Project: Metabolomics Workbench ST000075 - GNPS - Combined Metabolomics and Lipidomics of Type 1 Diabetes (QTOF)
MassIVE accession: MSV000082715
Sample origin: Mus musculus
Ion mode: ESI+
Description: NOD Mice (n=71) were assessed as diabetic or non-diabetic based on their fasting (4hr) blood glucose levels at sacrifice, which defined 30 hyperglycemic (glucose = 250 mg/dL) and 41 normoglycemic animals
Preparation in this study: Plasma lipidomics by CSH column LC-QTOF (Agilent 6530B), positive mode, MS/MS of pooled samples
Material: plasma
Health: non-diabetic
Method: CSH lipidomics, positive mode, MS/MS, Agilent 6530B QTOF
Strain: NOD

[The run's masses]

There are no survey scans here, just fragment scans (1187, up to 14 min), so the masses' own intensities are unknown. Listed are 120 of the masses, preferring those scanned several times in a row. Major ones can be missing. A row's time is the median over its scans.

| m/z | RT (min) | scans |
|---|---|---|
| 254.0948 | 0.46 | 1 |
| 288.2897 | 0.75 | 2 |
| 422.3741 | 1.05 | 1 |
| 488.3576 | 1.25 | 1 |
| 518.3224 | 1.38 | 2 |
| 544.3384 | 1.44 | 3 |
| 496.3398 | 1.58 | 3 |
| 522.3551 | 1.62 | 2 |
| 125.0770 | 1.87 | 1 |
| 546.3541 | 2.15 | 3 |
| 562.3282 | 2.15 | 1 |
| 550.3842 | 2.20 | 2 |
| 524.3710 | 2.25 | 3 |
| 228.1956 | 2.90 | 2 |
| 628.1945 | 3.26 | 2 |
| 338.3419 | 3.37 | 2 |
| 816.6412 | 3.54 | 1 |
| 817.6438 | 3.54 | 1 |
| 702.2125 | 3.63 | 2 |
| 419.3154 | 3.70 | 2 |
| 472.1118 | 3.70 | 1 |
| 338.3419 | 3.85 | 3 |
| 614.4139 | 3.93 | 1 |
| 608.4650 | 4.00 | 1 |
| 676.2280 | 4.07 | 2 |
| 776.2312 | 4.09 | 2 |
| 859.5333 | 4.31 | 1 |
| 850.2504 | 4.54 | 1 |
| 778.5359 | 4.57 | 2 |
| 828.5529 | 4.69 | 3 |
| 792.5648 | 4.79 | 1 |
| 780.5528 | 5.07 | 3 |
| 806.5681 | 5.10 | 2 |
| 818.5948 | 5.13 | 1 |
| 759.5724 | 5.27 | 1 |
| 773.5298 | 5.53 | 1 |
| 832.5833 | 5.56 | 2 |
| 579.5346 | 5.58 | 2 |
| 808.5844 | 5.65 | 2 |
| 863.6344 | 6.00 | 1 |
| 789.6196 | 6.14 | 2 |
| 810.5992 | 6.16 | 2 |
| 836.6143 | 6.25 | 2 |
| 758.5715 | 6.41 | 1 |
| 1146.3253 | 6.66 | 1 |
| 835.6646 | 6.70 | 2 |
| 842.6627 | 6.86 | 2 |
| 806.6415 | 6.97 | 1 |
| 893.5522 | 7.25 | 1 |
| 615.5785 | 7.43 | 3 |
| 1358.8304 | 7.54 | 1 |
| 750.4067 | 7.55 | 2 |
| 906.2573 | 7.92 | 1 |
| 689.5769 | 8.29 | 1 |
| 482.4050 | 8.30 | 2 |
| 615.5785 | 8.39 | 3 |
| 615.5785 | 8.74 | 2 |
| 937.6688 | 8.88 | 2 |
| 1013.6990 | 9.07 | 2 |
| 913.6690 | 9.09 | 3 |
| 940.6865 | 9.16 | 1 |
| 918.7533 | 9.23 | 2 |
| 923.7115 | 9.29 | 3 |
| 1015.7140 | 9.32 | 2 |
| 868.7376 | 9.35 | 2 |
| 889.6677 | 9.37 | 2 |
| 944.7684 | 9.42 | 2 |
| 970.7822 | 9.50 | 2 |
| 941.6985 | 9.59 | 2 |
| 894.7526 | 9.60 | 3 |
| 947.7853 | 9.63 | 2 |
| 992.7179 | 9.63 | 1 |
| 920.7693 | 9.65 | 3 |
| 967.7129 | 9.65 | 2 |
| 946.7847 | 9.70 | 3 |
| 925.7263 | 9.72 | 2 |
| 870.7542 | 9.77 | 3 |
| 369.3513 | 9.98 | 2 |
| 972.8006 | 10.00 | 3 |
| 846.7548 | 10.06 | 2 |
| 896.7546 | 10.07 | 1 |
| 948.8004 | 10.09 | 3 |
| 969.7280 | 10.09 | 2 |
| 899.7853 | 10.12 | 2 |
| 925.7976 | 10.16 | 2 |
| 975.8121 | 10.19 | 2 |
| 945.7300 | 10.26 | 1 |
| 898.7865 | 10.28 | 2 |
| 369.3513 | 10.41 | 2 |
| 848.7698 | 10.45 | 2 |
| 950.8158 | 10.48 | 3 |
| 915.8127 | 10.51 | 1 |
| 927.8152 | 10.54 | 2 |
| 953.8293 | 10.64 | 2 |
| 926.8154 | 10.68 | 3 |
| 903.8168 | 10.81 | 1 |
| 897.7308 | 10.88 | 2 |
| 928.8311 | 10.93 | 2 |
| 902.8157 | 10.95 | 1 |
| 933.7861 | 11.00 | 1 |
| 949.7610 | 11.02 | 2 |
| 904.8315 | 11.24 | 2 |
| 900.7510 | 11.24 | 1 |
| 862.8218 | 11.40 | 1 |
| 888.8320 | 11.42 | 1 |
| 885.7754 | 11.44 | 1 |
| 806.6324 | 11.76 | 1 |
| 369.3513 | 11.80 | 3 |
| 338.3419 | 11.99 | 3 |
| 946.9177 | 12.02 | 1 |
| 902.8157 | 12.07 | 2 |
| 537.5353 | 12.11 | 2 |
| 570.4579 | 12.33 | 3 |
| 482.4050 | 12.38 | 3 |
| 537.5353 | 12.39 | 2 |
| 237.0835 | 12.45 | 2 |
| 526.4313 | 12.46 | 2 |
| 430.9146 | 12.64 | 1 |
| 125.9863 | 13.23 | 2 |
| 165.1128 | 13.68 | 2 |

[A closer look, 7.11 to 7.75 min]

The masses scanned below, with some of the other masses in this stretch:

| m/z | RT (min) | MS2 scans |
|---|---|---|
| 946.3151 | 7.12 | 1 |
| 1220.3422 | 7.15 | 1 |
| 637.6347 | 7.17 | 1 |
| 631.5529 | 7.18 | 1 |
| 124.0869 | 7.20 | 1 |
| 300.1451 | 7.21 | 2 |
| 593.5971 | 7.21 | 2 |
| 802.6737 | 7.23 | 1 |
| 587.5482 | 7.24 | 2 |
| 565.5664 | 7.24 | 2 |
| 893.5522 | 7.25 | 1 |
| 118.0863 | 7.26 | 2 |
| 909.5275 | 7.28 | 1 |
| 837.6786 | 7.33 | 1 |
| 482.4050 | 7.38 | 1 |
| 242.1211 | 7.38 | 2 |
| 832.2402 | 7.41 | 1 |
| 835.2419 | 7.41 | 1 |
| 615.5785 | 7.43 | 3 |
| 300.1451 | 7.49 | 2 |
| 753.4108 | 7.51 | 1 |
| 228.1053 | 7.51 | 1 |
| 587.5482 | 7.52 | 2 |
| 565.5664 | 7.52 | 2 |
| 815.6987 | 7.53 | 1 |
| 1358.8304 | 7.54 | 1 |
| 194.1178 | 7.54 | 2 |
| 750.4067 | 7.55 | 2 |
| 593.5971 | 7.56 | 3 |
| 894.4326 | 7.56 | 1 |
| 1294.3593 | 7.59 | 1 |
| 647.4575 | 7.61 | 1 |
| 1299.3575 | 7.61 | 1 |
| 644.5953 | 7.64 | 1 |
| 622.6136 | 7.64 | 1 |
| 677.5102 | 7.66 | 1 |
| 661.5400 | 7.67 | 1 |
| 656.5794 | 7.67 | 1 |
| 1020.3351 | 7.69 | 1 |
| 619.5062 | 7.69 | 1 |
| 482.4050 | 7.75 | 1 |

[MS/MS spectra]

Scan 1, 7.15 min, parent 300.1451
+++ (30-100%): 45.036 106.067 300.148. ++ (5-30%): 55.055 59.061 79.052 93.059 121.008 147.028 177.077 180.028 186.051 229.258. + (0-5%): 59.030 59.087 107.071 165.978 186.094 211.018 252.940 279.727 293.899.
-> By mass alone: 59.061 C2H7N2+, 55.055 C4H7+. Formula: undetermined. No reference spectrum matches.

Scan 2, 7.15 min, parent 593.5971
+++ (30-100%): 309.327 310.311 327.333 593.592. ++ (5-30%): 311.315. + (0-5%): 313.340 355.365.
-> Tentative composition C38H77N2O2+. This scan alone may not settle the call. Confidence 0.73.
Structure candidates for C38H76N2O2 [M+H]+, most likely first: 24% CCCCCCCCCCCCCCCCCC(=O)NCCNC(=O)CCCCCCCCCCCCCCCCC; 8% CC(C)CCCCCCCCCCCCCCC(=O)NCCNC(=O)CCCCCCCCCCCCCCC(C)C; 68% other
Peak assignments: 309.327 = C20H41N2+; 310.311 = C20H40NO+; 593.592 = precursor

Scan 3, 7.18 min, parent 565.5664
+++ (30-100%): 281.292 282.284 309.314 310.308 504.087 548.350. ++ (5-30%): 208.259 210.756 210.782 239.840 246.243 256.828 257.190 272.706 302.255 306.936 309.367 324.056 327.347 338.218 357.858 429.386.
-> Tentative composition C36H73N2O2+. Some main peaks are unassigned, so the spectrum may be mixed.

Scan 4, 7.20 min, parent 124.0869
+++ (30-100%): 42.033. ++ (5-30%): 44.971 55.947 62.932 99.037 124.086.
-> Tentative composition C6H10N3+. Confidence 0.54.
Peak assignments: 42.033 = C2H4N+ (loss of C4H6N2); 124.086 = precursor

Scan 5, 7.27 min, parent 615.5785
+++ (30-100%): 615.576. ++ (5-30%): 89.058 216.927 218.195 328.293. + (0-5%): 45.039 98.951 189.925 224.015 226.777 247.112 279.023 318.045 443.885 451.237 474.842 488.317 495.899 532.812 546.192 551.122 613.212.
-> Tentative composition C38H76N2NaO2+. Another ion of the same compound would help confirm this.

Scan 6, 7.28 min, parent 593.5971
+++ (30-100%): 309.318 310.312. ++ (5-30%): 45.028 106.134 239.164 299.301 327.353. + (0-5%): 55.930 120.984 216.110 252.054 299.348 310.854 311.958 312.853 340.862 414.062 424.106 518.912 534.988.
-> Tentative composition C38H77N2O2+.

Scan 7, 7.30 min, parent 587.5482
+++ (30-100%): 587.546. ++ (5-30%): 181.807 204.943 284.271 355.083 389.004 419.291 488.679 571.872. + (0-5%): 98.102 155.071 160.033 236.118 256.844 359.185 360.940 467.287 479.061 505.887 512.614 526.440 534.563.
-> Tentative composition C36H72N2NaO2+. Another ion of the same compound would help confirm this.

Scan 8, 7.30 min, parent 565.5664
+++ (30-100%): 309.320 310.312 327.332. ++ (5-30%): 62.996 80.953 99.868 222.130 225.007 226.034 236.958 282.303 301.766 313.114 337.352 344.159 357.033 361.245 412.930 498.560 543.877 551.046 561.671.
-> Likely formula C36H72N2O2 ([M+H]+, ion C36H73N2O2+). Some main peaks are unassigned, so the spectrum may be mixed.

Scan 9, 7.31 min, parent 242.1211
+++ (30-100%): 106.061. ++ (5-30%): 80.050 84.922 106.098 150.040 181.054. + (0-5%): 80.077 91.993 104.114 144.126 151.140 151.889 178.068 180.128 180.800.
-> The ion is C12H20NO2S+. This scan alone may not settle the call. Some main peaks are unassigned, so the spectrum may be mixed.

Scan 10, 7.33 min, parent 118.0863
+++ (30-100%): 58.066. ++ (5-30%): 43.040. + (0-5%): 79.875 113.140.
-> The ion is C5H12NO2+. Confidence 0.99.
Peak assignments: 58.066 = C3H8N+ (loss of C2H4O2)

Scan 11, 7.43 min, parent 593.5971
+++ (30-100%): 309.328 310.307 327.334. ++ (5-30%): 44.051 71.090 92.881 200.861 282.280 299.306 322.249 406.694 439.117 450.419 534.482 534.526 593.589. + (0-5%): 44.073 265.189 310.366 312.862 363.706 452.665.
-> Tentative composition C38H77N2O2+. This scan alone may not settle the call. Some main peaks are unassigned, so the spectrum may be mixed.

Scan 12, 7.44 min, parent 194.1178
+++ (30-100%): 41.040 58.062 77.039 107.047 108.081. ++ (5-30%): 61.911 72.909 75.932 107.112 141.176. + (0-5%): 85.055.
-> By mass alone: 108.081 C7H10N+, 77.039 C6H5+. Formula: undetermined. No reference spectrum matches.

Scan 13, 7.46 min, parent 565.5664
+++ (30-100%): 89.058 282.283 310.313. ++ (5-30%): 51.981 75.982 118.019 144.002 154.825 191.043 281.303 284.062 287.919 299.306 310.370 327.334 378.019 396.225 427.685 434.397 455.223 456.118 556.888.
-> Tentative composition C36H73N2O2+. Some main peaks are unassigned, so the spectrum may be mixed.

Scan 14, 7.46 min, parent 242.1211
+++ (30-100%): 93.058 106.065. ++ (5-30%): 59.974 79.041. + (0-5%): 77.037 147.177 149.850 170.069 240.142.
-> Likely formula C12H19NO2S ([M+H]+, ion C12H20NO2S+). This scan alone may not settle the call. Confidence 0.90.
Peak assignments: 79.041 = C5H5N+•; 93.058 = C6H7N+•; 106.065 = C7H8N+ (loss of C5H12O2S)

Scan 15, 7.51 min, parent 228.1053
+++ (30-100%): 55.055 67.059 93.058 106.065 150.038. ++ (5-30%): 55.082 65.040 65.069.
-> Tentative composition C11H18NO2S+. This spectrum alone may not be enough to confirm it. Confidence 0.79.
Peak assignments: 93.058 = C6H7N+•; 106.065 = C7H8N+ (loss of C4H10O2S); 150.038 = C8H8NS+

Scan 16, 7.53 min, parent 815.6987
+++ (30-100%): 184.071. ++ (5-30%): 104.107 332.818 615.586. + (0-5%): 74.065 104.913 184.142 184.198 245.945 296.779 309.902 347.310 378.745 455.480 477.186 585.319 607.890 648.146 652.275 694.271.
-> The ion is C47H96N2O6P+. Some main peaks are unassigned, so the spectrum may be mixed.

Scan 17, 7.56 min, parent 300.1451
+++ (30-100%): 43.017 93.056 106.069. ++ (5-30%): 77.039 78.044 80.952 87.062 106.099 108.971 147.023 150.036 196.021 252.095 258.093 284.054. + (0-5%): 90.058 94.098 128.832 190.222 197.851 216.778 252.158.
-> By mass alone: 77.039 C6H5+, 43.017 C2H3O+. Formula: undetermined. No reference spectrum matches.

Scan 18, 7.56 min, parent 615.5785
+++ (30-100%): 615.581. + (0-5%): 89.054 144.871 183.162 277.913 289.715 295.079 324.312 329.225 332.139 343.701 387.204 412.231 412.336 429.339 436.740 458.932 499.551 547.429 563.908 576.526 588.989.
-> Tentative composition C38H76N2NaO2+. Another ion of the same compound would help confirm this.

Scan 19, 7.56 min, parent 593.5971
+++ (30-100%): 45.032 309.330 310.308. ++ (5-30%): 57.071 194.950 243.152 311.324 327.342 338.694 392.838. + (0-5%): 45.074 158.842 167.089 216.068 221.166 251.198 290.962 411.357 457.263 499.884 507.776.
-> Likely formula C38H76N2O2 ([M+H]+, ion C38H77N2O2+).

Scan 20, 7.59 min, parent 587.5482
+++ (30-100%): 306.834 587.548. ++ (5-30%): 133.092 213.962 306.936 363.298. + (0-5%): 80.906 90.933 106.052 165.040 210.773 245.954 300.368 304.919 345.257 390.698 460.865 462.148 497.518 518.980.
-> Likely inorganic or metal-containing ion. Confidence 0.65.

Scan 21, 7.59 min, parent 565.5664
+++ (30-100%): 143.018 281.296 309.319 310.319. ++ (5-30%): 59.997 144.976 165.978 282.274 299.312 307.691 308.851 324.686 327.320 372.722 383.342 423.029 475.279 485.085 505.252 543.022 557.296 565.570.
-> Tentative composition C36H73N2O2+. This scan alone may not settle the call. Some main peaks are unassigned, so the spectrum may be mixed.

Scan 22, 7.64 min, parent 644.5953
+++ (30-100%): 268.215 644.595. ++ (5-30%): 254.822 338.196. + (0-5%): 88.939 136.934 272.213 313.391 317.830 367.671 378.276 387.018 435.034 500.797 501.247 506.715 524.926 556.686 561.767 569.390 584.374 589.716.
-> Tentatively the lipid Cer 40:1;O2 (C40H79NO3, [M+Na]+). Another ion of the same compound would help confirm this. Confidence 0.69.

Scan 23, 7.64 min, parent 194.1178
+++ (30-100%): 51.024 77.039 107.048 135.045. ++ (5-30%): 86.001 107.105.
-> The ion is C11H16NO2+. Confidence 1.00.
Peak assignments: 77.039 = C6H5+ (loss of C5H11NO2); 107.048 = C7H7O+ (loss of C4H9NO)

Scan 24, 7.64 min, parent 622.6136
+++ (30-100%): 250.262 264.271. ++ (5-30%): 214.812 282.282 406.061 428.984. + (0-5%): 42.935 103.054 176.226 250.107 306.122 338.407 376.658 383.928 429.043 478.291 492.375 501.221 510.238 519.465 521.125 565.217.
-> Appears at about the same time as scan 22, and together they fit one molecule, C40H79NO3, as [M+Na]+ there and [M+H]+ here. That would make the ion C40H80NO3+.

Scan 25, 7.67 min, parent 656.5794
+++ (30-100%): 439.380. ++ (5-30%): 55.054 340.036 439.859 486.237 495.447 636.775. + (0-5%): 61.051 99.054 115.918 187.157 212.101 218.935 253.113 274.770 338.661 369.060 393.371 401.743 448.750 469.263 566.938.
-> [M+NH4]+ of TG 36:0, C39H74O6 (rule-based lipid annotation).
Peak assignments: 55.054 = C4H7+

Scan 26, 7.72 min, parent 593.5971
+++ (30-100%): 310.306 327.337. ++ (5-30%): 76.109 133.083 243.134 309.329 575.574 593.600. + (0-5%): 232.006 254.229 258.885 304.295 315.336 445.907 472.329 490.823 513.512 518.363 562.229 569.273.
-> Likely formula C38H76N2O2 ([M+H]+, ion C38H77N2O2+). Some main peaks are unassigned, so the spectrum may be mixed.

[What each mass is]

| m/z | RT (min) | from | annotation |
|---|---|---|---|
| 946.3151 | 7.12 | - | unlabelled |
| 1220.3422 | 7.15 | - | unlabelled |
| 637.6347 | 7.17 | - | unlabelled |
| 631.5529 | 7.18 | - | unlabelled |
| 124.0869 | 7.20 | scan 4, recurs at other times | tentatively C6H10N3+ (perhaps background, or a peak's tail) |
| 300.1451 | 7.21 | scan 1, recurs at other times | unlabelled (perhaps background, or a peak's tail) |
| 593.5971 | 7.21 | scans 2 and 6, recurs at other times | tentatively C38H77N2O2+ (perhaps background, or a peak's tail) |
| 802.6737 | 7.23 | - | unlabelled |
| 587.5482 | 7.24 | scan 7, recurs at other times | tentatively C36H72N2NaO2+ (perhaps background, or a peak's tail) |
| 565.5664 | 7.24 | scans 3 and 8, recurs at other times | probably C36H72N2O2 [M+H]+ (the spectrum may be mixed) (perhaps background, or a peak's tail) |
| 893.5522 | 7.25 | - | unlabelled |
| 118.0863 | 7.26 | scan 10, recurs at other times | C5H12NO2+ (perhaps background, or a peak's tail) |
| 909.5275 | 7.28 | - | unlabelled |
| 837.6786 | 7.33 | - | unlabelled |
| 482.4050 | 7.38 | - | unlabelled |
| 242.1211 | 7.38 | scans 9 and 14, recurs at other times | probably C12H19NO2S [M+H]+ (perhaps background, or a peak's tail) |
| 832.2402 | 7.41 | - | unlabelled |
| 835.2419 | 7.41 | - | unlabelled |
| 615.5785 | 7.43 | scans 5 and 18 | tentatively C38H76N2NaO2+ |
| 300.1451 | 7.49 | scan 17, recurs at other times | unlabelled (perhaps background, or a peak's tail) |
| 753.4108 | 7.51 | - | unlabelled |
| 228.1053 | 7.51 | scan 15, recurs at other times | tentatively C11H18NO2S+ (perhaps background, or a peak's tail) |
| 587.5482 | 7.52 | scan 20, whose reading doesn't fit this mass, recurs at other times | unlabelled (perhaps background, or a peak's tail) |
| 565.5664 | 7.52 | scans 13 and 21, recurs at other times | tentatively C36H73N2O2+ (the spectrum may be mixed) (perhaps background, or a peak's tail) |
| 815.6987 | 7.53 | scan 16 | probably C47H96N2O6P+ (the spectrum may be mixed) |
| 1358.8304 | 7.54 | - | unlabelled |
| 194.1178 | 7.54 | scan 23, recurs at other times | C11H16NO2+ (perhaps background, or a peak's tail) |
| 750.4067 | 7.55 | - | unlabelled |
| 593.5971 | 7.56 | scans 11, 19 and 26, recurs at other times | probably C38H76N2O2 [M+H]+ (perhaps background, or a peak's tail) |
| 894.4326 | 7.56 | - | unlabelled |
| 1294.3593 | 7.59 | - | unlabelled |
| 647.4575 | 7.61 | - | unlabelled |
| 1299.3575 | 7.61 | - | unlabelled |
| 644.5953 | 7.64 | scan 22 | tentatively Cer 40:1;O2, C40H79NO3 [M+Na]+ |
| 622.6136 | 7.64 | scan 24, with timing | probably [M+H]+ of the molecule that gives 644.5953 (tentatively Cer 40:1;O2) |
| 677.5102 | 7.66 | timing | probably [M+K]+ of the molecule that gives 656.5794 (TG 36:0) |
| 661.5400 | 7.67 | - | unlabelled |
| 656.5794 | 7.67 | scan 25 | TG 36:0, C39H74O6 [M+NH4]+ |
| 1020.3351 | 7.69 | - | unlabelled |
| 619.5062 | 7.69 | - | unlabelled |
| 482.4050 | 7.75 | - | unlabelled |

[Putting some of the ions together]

- At 7.64 min, 2 masses probably come from one molecule, tentatively Cer 40:1;O2 (C40H79NO3): 644.5953 [M+Na]+ and 622.6136 [M+H]+.
- At 7.67 min, 2 masses probably come from one molecule, TG 36:0 (C39H74O6): 656.5794 [M+NH4]+ and 677.5102 [M+K]+.